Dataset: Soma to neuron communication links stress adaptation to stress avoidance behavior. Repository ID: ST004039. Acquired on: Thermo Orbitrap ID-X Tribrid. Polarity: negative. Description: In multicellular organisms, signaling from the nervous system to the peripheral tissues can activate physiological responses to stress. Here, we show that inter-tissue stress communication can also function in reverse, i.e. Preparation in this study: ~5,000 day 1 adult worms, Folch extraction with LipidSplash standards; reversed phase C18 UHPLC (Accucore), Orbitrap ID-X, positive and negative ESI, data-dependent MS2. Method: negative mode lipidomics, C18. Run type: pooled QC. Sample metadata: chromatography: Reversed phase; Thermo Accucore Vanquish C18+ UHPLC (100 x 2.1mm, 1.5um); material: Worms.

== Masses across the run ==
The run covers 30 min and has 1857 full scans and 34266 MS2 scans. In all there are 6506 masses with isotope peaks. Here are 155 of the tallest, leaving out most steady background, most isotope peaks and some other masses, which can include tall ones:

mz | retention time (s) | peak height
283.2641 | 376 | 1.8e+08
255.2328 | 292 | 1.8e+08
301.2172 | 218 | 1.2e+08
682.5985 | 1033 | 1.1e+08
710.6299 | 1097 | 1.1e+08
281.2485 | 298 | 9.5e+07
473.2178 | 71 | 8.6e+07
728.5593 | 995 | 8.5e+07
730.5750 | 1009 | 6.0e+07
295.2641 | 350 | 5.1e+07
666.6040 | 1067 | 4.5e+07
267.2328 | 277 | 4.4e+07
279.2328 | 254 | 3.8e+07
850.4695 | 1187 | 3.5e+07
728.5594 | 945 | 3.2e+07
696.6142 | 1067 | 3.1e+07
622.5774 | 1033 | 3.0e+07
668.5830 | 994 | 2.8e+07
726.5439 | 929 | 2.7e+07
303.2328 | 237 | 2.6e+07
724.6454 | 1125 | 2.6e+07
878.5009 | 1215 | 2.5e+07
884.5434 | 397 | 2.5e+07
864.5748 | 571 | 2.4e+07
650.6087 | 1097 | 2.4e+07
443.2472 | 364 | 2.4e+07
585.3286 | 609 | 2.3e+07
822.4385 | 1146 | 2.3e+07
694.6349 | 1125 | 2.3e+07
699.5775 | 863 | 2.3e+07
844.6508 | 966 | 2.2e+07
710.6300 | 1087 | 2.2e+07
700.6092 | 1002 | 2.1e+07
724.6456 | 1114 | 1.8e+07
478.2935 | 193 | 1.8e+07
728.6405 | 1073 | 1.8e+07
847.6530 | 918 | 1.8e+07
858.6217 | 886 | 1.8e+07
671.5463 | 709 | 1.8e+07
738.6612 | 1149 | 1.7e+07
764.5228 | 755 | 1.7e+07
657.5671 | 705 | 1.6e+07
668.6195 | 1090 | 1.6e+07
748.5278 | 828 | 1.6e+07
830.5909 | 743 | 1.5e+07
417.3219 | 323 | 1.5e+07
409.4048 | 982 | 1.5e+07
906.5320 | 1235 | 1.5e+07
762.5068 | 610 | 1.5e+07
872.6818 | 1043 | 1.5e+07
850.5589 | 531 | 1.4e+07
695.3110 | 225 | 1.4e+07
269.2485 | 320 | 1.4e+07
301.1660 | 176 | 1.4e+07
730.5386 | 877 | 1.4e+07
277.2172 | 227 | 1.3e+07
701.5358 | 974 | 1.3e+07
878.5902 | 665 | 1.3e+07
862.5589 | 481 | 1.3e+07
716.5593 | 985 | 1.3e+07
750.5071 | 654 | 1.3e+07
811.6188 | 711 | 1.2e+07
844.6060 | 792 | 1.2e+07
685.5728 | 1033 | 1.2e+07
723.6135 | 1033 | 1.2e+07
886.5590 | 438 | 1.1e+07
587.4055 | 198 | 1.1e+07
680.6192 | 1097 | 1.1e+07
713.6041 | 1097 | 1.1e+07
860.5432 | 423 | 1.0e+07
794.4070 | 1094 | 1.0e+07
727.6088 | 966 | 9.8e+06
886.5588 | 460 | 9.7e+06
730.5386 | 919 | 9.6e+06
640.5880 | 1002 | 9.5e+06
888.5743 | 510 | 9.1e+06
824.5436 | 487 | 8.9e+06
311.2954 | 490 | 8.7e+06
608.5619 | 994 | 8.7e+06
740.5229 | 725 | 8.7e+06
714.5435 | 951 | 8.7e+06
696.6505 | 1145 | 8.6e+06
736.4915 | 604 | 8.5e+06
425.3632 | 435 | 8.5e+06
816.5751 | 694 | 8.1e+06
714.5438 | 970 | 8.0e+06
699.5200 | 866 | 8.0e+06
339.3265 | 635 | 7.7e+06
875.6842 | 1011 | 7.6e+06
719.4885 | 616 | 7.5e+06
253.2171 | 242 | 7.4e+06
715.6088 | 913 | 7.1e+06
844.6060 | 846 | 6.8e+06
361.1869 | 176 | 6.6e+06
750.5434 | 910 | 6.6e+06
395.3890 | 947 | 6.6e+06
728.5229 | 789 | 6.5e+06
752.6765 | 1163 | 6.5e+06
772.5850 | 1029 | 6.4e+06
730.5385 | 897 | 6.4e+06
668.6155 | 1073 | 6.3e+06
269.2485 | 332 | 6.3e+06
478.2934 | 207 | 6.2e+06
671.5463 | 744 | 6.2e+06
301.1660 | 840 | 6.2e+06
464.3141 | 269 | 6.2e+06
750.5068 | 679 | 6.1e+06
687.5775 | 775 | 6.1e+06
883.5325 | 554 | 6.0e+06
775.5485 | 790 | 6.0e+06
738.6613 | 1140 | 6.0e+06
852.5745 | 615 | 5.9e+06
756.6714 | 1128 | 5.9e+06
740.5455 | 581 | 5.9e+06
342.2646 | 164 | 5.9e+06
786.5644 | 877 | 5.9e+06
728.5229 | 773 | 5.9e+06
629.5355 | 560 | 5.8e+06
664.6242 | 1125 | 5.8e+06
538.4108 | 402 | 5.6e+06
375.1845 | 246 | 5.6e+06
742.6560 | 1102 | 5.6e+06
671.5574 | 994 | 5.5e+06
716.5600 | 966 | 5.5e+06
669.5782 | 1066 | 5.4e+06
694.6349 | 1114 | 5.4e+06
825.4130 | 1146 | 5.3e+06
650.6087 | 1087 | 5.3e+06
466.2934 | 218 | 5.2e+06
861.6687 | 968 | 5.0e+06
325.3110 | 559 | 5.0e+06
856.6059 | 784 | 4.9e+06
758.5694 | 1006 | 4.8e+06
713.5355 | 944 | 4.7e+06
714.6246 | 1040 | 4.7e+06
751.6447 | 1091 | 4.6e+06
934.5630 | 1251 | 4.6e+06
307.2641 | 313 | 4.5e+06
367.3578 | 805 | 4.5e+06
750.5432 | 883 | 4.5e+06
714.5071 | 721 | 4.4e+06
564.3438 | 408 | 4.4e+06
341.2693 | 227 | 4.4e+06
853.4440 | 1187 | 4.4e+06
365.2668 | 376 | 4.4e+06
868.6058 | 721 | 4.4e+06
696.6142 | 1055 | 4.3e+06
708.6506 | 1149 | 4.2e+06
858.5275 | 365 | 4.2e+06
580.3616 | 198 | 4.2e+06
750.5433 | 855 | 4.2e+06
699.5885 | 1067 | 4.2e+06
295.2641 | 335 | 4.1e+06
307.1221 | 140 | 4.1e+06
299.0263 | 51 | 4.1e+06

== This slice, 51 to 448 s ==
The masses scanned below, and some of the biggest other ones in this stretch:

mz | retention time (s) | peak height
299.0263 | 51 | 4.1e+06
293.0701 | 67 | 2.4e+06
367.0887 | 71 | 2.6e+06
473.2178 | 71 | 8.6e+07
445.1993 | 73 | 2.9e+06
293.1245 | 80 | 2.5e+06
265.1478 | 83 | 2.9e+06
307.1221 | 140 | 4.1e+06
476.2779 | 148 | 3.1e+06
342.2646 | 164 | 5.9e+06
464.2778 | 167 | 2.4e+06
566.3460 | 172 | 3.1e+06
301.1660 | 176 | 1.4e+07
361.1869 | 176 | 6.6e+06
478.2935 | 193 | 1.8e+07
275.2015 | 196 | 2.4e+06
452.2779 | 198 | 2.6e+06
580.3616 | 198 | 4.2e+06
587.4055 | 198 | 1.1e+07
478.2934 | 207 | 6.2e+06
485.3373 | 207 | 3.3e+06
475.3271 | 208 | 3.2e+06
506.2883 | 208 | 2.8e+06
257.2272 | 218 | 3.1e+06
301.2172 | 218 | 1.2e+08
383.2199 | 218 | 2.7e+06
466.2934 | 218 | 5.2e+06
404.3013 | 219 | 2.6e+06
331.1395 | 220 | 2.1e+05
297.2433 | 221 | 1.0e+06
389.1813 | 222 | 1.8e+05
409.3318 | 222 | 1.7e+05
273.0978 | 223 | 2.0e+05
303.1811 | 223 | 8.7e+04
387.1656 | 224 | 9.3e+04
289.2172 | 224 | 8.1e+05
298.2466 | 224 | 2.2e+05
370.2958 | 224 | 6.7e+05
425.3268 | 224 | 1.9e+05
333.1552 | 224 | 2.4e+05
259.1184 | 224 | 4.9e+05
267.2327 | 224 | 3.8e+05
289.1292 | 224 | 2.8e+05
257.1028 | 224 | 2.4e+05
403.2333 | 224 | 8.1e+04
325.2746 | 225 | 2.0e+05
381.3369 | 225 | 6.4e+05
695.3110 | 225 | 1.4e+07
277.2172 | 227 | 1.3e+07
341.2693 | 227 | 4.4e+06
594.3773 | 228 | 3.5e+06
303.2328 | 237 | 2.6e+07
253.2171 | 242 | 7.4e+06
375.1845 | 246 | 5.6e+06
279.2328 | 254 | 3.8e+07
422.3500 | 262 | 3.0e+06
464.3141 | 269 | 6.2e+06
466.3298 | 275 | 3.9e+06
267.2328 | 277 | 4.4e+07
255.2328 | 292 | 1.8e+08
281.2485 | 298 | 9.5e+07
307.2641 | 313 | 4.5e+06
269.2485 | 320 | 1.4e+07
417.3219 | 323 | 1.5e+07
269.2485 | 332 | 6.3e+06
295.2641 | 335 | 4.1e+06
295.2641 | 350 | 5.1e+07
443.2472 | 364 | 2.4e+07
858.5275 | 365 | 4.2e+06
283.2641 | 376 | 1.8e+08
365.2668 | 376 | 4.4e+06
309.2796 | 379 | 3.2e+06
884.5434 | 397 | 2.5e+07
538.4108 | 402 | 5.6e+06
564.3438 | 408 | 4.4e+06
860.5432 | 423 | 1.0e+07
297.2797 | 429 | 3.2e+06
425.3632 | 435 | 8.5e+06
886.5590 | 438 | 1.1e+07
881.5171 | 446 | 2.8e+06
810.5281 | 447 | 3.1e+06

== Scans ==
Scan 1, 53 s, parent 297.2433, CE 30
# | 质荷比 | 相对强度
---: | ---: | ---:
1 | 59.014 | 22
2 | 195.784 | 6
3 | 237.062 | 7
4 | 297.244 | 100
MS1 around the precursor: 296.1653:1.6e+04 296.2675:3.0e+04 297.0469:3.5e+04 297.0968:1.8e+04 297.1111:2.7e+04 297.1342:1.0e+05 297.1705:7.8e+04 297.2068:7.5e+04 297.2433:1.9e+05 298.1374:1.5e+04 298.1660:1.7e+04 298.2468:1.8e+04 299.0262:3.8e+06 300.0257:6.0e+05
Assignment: Ion formula C18H33O3-; adduct and structure open.
Assigned peaks:
59.014: C2H3O2-
297.244: precursor

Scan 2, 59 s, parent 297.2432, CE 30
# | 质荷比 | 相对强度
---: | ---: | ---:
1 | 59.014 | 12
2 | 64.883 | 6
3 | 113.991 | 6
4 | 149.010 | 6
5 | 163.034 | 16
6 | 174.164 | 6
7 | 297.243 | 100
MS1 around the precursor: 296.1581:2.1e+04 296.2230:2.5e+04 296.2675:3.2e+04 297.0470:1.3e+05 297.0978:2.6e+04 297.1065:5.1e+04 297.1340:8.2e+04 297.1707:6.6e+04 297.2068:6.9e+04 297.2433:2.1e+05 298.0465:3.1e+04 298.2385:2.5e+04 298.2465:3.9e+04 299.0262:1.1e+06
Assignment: Ion formula probably C18H33O3-. The spectrum may be mixed.

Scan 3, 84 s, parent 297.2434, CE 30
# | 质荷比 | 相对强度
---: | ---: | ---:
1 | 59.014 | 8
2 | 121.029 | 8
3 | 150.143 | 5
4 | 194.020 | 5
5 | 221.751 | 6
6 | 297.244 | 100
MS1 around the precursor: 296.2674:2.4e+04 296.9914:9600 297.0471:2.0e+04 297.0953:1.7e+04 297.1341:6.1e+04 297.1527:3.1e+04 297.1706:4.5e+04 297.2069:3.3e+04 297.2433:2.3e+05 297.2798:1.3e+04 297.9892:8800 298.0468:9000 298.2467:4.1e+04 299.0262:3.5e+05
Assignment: Ion formula C18H33O3-; adduct and structure open. The spectrum may be mixed.

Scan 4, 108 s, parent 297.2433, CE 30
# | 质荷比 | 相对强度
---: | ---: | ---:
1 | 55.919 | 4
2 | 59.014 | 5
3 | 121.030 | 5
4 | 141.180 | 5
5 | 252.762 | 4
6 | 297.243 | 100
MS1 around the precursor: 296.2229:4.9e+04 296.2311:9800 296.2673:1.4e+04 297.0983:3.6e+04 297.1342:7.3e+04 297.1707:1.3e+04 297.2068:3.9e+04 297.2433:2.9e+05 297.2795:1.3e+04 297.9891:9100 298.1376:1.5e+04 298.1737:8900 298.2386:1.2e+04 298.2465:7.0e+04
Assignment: Ion formula probably C18H33O3-.

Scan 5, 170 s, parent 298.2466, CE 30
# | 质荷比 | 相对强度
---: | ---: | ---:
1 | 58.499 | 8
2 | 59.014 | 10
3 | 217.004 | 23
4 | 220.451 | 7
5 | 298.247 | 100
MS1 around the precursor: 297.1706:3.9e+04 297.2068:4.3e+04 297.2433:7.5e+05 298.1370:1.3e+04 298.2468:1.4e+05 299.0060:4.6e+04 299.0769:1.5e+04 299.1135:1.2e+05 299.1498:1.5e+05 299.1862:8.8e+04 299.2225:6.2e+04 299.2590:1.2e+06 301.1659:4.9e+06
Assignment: Ion formula C18H33O3-; adduct and structure open. What was isolated is the M+1 isotope of that ion.

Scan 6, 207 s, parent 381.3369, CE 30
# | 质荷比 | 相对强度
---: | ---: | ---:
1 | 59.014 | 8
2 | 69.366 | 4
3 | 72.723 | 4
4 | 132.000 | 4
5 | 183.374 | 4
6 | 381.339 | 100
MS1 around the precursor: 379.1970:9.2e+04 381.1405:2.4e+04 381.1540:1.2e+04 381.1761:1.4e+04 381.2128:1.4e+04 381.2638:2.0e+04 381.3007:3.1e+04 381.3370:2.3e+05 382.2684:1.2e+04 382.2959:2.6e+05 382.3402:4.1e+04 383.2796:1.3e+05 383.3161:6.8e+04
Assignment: Ion formula probably C24H45O3-. A better scan would help confirm this.

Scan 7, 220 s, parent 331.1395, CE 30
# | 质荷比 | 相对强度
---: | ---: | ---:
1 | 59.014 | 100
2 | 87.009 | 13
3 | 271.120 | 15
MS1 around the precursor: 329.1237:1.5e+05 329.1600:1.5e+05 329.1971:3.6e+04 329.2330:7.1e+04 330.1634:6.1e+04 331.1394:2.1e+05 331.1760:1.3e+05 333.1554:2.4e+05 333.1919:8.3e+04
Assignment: Ion formula C15H23O8-; adduct and structure open.
Assigned peaks:
59.014: C2H3O2-
87.009: C3H3O3-

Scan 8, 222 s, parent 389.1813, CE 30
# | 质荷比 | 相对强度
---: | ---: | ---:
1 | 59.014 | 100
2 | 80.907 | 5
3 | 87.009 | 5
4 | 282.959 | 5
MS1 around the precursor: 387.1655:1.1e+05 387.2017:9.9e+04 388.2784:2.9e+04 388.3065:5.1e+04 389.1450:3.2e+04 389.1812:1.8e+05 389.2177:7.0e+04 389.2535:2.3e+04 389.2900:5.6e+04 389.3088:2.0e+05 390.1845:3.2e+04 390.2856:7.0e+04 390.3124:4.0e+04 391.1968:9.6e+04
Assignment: Ion formula C18H29O9-; adduct and structure open.
Assigned peaks:
59.014: C2H3O2-
87.009: C3H3O3-

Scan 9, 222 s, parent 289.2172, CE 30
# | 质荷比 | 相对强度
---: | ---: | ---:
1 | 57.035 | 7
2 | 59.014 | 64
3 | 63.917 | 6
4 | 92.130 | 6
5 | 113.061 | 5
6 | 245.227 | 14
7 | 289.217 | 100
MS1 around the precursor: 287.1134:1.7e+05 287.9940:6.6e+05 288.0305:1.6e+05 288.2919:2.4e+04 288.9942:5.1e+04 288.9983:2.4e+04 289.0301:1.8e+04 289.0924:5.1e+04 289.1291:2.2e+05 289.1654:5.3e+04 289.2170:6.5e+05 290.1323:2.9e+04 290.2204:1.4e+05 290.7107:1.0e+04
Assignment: Ion formula probably C19H29O2-.
Assigned peaks:
57.035: C3H5O-
59.014: C2H3O2-
113.061: C6H9O2- loss of C13H20
245.227: C18H29- loss of CO2
289.217: precursor

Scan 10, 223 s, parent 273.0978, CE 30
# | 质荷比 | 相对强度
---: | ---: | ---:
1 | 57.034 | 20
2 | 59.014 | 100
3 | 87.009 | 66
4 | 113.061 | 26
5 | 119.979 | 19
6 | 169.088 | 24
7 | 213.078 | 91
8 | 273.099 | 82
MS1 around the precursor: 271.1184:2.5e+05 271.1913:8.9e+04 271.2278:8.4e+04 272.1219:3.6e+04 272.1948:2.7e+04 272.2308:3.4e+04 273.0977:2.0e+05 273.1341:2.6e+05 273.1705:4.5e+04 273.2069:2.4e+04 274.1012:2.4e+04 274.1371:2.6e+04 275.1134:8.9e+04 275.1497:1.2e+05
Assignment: Ion formula C12H17O7-; adduct and structure open.
Assigned peaks:
57.034: C3H5O-
59.014: C2H3O2-
87.009: C3H3O3- loss of C9H14O4
113.061: C6H9O2- loss of C6H8O5
169.088: C9H13O3- loss of C3H4O4
213.078: C10H13O5- loss of C2H4O2
273.099: precursor

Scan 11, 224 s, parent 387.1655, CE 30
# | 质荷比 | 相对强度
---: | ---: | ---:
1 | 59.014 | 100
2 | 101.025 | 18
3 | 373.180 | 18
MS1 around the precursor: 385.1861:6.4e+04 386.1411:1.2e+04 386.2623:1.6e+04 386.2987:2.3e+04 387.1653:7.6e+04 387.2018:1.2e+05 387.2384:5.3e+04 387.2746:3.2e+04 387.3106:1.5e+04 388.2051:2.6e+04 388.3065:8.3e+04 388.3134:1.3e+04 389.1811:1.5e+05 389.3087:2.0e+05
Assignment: Ion formula C18H27O9-; adduct and structure open.
Assigned peaks:
59.014: C2H3O2-
101.025: C4H5O3-

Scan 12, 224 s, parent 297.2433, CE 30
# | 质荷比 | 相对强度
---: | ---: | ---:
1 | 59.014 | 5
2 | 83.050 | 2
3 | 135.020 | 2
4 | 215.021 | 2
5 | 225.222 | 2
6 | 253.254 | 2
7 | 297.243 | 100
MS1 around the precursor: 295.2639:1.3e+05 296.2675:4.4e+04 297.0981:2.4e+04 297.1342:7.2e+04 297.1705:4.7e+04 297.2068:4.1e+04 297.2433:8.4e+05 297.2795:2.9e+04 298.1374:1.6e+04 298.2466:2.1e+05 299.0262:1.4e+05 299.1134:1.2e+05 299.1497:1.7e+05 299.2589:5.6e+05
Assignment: Ion formula C18H33O3-; adduct and structure open.
Assigned peaks:
59.014: C2H3O2-
83.050: C5H7O-
225.222: C15H29O- loss of C3H4O2
253.254: C17H33O- loss of CO2
297.243: precursor

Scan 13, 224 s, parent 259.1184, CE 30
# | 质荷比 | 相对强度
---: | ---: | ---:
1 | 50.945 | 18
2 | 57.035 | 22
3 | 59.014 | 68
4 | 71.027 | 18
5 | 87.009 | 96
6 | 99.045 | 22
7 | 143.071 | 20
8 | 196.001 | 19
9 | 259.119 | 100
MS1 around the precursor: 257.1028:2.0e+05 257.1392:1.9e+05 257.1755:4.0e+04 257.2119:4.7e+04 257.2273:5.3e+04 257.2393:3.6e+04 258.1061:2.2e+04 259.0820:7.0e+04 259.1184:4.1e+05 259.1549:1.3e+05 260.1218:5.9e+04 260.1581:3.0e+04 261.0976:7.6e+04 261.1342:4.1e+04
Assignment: Ion formula C12H19O6-; adduct and structure open.
Assigned peaks:
57.035: C3H5O-
59.014: C2H3O2-
87.009: C3H3O3- loss of C9H16O3
99.045: C5H7O2- loss of C7H12O4
143.071: C7H11O3- loss of C5H8O3
259.119: precursor

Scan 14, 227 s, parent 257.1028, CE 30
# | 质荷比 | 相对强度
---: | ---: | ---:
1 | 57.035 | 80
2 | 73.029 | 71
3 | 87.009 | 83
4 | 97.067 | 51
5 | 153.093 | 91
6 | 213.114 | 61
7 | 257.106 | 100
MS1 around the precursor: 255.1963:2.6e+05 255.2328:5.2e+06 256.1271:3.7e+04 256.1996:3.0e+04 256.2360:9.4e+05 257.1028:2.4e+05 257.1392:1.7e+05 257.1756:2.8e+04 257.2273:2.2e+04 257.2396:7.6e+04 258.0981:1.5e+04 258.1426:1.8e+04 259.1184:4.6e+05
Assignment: Ion formula C12H17O6-; adduct and structure open.
Assigned peaks:
57.035: C3H5O-
73.029: C3H5O2- loss of C9H12O4
87.009: C3H3O3- loss of C9H14O3
97.067: C6H9O- loss of C6H8O5
153.093: C9H13O2- loss of C3H4O4
257.106: precursor

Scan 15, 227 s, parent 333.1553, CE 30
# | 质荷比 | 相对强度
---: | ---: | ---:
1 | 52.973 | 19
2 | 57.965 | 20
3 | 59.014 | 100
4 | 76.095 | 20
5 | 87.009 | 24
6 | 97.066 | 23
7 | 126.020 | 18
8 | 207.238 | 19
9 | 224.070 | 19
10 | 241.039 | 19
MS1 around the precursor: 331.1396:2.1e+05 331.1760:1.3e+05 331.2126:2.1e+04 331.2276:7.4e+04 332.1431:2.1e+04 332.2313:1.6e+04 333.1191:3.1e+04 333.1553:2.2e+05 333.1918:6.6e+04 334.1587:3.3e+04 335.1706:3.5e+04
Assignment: Ion formula C15H25O8-; adduct and structure open. A better scan would help confirm this.
Assigned peaks:
59.014: C2H3O2-
87.009: C3H3O3-
97.066: C6H9O-

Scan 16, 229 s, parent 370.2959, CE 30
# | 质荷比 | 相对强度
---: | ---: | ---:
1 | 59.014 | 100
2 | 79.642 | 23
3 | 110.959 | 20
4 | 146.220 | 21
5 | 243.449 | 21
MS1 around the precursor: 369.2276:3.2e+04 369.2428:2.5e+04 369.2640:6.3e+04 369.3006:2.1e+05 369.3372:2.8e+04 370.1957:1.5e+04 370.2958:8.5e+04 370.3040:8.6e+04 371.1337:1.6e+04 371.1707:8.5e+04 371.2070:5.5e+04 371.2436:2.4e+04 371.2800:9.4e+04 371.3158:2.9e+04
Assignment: Ion formula C21H40NO4-; adduct and structure open. A better scan would help confirm this. The spectrum may be mixed.
Assigned peaks:
59.014: C2H3O2-

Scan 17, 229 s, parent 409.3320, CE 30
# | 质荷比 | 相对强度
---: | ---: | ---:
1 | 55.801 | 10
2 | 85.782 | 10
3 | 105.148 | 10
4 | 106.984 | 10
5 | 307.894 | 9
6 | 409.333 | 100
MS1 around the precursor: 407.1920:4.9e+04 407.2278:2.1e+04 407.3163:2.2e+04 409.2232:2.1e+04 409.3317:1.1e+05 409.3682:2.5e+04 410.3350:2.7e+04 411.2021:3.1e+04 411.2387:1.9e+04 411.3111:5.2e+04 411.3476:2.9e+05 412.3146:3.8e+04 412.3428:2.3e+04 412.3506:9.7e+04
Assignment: Ion formula probably C25H45O4-. A better scan would help confirm this.

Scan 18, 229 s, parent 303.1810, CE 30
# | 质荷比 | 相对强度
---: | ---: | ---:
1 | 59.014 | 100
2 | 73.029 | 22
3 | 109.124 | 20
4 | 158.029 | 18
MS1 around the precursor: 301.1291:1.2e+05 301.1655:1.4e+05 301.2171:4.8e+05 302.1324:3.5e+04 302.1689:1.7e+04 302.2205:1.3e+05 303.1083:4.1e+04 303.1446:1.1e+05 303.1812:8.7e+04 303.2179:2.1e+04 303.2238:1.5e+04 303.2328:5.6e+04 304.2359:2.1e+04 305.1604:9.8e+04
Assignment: Ion formula C15H27O6-; adduct and structure open.
Assigned peaks:
59.014: C2H3O2-
73.029: C3H5O2-

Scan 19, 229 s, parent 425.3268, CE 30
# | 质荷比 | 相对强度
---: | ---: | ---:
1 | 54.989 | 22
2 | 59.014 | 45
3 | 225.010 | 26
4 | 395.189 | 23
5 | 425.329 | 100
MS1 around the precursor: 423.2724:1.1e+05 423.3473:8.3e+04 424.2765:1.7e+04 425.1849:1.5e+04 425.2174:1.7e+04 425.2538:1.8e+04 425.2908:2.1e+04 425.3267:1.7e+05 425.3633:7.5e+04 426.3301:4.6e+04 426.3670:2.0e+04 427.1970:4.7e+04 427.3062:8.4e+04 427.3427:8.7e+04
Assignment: Ion formula probably C25H45O5-.

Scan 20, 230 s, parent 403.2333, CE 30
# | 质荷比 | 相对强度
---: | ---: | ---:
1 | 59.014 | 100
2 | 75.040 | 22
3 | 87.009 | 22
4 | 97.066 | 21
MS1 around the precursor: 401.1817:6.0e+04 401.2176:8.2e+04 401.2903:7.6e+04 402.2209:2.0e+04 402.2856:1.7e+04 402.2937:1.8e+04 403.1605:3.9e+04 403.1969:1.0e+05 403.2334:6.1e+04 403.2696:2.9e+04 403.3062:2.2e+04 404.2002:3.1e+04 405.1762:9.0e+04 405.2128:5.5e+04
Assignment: Ion formula C20H35O8-; adduct and structure open.
Assigned peaks:
59.014: C2H3O2-
87.009: C3H3O3-
97.066: C6H9O-

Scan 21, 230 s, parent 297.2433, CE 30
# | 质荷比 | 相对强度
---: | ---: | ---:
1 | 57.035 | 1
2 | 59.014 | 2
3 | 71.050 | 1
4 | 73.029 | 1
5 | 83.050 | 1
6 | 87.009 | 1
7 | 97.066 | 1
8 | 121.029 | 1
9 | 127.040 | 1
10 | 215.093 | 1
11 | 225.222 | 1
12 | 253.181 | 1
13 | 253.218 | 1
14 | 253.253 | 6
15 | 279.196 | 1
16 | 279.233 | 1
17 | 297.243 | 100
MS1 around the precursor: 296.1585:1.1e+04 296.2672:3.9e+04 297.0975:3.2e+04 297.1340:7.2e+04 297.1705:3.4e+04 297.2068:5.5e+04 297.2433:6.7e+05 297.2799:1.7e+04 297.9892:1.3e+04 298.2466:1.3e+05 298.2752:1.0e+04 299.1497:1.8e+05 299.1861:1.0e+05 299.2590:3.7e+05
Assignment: Ion formula C18H33O3-; adduct and structure open.
Assigned peaks:
57.035: C3H5O-
59.014: C2H3O2-
71.050: C4H7O-
73.029: C3H5O2-
83.050: C5H7O-
87.009: C3H3O3-
97.066: C6H9O-
127.040: C6H7O3- loss of C12H26
225.222: C15H29O- loss of C3H4O2
253.181: C15H25O3- loss of C3H8
253.253: C17H33O- loss of CO2
279.233: C18H31O2- loss of H2O
297.243: precursor

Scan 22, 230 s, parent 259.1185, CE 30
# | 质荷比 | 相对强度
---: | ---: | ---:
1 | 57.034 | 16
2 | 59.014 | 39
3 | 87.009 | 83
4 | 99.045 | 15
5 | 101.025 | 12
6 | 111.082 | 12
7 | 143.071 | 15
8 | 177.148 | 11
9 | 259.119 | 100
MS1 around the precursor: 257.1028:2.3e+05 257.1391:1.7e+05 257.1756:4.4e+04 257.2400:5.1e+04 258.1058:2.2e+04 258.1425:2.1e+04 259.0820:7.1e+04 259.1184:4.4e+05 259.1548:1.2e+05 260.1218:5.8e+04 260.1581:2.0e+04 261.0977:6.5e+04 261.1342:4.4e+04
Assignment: Ion formula C12H19O6-; adduct and structure open.
Assigned peaks:
57.034: C3H5O-
59.014: C2H3O2-
87.009: C3H3O3- loss of C9H16O3
99.045: C5H7O2- loss of C7H12O4
101.025: C4H5O3- loss of C8H14O3
111.082: C7H11O- loss of C5H8O5
143.071: C7H11O3- loss of C5H8O3
259.119: precursor

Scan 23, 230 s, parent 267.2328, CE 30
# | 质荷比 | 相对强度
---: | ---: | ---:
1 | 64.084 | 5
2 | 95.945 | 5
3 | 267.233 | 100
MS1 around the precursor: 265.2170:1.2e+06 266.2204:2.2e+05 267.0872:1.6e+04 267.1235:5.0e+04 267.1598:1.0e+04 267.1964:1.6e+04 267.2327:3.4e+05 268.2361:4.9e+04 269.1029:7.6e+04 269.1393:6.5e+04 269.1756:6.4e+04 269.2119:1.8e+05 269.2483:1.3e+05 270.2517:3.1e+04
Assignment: Ion formula C17H31O2-; adduct and structure open. A better scan would help confirm this.

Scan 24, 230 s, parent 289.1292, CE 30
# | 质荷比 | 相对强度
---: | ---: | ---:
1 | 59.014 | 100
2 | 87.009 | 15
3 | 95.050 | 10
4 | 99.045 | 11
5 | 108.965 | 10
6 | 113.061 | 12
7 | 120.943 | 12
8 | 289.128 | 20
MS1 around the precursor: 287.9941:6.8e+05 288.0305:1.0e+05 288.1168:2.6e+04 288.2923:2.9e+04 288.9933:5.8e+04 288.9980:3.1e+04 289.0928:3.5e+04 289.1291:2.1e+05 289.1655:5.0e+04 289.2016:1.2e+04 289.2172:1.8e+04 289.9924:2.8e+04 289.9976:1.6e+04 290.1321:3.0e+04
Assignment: Ion formula C13H21O7-; adduct and structure open.
Assigned peaks:
59.014: C2H3O2-
87.009: C3H3O3-
95.050: C6H7O- loss of C7H14O6
99.045: C5H7O2- loss of C8H14O5
113.061: C6H9O2- loss of C7H12O5
289.128: precursor

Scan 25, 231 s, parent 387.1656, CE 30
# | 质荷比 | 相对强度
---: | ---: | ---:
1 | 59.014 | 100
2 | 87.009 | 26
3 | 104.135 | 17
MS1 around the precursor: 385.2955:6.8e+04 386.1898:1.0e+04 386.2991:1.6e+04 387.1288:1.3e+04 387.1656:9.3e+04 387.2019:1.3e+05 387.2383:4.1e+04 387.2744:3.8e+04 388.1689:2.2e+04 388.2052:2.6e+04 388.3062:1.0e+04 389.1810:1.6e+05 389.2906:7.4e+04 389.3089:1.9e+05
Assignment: Ion formula C18H27O9-; adduct and structure open.
Assigned peaks:
59.014: C2H3O2-
87.009: C3H3O3-

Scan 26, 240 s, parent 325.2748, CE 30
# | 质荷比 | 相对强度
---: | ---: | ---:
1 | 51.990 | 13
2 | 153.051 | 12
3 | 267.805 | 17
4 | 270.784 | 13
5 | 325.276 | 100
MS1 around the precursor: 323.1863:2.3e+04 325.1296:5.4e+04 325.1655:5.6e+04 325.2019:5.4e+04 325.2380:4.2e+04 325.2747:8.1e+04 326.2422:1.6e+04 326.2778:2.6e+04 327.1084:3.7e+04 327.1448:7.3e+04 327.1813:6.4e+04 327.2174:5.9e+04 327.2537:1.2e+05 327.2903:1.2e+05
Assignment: Ion formula probably C20H37O3-. A better scan would help confirm this. The spectrum may be mixed.

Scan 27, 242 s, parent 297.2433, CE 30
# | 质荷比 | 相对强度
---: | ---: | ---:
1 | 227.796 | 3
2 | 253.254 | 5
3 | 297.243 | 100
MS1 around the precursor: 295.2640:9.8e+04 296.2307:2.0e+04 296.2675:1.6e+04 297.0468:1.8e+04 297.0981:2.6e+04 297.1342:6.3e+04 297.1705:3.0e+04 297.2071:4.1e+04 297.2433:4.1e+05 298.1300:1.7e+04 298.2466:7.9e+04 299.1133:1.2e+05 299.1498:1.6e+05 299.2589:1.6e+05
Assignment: Ion formula C18H33O3-; adduct and structure open. A better scan would help confirm this.
Possible structures for C18H34O3 [M-H]- (probability):
3-pentadecyloxirane-2-carboxylic acid, CCCCCCCCCCCCCCCC1OC1C(=O)O, p=0.24
something else, p=0.76
Assigned peaks:
253.254: C17H33O- loss of CO2
297.243: precursor

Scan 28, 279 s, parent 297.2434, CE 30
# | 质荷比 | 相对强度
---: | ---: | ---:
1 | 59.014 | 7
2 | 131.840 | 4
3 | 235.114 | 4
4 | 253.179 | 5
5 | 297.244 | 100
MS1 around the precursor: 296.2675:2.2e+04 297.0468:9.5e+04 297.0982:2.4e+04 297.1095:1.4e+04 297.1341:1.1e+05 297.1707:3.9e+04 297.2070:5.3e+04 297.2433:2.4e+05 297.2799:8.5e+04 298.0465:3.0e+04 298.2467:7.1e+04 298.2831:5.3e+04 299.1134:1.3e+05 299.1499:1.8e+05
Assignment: Ion formula probably C18H33O3-. The spectrum may be mixed.

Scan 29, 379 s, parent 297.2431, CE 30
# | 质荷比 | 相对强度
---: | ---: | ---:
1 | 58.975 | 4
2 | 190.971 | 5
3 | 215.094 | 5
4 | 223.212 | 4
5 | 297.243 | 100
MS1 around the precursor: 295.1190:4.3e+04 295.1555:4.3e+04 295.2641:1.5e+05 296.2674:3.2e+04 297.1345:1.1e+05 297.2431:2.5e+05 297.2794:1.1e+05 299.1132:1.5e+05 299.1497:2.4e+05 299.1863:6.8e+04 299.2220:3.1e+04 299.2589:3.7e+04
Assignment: Ion formula probably C18H33O3-.

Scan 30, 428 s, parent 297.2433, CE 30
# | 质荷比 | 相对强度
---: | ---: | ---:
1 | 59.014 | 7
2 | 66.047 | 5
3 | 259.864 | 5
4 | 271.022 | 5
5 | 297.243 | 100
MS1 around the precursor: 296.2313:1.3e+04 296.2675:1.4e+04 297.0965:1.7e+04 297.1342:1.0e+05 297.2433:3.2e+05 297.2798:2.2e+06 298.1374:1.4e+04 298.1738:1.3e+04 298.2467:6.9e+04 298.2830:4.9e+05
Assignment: Ion formula probably C18H33O3-. The spectrum may be mixed.
Assigned peaks:
59.014: C2H3O2-
297.243: precursor

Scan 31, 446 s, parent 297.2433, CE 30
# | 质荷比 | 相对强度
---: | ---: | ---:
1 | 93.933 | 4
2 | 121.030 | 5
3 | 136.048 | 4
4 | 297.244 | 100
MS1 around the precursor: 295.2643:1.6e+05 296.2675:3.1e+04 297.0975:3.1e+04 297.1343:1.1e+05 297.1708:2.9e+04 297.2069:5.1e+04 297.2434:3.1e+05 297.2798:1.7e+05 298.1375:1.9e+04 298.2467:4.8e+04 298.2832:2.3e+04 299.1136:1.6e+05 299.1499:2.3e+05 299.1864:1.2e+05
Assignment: Ion formula C18H33O3-; adduct and structure open. A better scan would help confirm this. The spectrum may be mixed.

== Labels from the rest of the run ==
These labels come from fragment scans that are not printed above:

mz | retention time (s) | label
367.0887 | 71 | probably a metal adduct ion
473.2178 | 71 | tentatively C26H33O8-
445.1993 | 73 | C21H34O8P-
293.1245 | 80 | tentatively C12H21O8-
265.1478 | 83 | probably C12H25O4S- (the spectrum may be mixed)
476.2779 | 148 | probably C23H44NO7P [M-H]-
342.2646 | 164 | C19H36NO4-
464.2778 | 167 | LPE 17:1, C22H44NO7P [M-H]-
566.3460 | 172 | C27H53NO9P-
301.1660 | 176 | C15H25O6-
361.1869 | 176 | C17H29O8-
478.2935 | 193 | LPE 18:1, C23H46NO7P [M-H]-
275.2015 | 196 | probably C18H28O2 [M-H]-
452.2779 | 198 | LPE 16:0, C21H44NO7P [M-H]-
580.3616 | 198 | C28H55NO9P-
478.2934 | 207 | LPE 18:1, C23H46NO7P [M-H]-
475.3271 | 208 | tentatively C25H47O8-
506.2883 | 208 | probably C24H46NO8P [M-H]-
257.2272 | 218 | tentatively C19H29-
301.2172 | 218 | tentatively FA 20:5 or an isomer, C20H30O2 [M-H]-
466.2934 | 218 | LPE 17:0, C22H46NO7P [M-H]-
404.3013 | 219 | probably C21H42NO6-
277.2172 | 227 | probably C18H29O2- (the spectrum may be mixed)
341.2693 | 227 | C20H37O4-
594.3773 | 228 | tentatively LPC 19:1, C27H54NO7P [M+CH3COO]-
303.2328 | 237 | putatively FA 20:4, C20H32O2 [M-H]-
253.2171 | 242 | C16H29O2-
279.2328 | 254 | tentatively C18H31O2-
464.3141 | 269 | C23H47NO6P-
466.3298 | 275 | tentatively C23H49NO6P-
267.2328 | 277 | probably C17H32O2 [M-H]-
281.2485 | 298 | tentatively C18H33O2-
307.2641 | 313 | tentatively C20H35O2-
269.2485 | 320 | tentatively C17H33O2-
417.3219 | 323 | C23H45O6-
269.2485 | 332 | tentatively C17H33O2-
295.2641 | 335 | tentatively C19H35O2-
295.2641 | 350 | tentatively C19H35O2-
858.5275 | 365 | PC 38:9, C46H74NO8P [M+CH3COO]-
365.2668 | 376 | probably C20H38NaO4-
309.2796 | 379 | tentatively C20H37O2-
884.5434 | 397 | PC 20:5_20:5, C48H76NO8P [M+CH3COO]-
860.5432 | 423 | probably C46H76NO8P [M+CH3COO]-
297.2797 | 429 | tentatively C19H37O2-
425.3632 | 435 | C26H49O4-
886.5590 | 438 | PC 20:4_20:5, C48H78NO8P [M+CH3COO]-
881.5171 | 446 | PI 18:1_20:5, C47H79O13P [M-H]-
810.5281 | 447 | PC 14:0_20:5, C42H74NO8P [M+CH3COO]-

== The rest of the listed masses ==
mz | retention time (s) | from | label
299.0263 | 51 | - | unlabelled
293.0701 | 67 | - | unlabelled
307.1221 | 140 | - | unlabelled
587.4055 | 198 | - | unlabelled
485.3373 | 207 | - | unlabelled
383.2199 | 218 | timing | probably [M-H+CH3COONa]- of the molecule that gives 301.2172 (tentatively FA 20:5 or an isomer)
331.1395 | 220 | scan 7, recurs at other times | C15H23O8- (perhaps background, or a peak's tail)
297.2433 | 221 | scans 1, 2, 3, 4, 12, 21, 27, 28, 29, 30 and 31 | C18H33O3-
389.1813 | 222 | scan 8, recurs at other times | C18H29O9- (perhaps background, or a peak's tail)
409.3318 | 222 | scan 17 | tentatively C25H45O4-
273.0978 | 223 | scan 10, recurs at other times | C12H17O7- (perhaps background, or a peak's tail)
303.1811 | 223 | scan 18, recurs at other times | C15H27O6- (perhaps background, or a peak's tail)
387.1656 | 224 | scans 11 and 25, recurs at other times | C18H27O9- (perhaps background, or a peak's tail)
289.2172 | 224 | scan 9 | tentatively C19H29O2-
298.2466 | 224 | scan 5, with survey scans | probably an isotope peak of 297.2433
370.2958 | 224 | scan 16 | probably C21H40NO4- (the spectrum may be mixed)
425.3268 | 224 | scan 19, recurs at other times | tentatively C25H45O5- (perhaps background, or a peak's tail)
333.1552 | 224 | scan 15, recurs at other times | probably C15H25O8- (perhaps background, or a peak's tail)
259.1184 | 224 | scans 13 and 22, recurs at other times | C12H19O6- (perhaps background, or a peak's tail)
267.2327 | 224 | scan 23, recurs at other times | probably C17H31O2- (perhaps background, or a peak's tail)
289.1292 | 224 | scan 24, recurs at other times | C13H21O7- (perhaps background, or a peak's tail)
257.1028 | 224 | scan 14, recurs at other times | C12H17O6- (perhaps background, or a peak's tail)
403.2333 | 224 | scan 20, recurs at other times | C20H35O8- (perhaps background, or a peak's tail)
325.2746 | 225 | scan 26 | tentatively C20H37O3- (the spectrum may be mixed)
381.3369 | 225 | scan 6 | tentatively C24H45O3-
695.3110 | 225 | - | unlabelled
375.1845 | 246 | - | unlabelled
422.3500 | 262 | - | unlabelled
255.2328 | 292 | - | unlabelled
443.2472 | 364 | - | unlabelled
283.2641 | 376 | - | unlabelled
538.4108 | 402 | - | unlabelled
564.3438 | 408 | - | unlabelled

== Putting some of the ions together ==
- At 218 s, 2 masses probably come from one molecule, tentatively FA 20:5 or an isomer (C20H30O2): 301.2172 [M-H]- and 383.2199 [M-H+CH3COONa]-.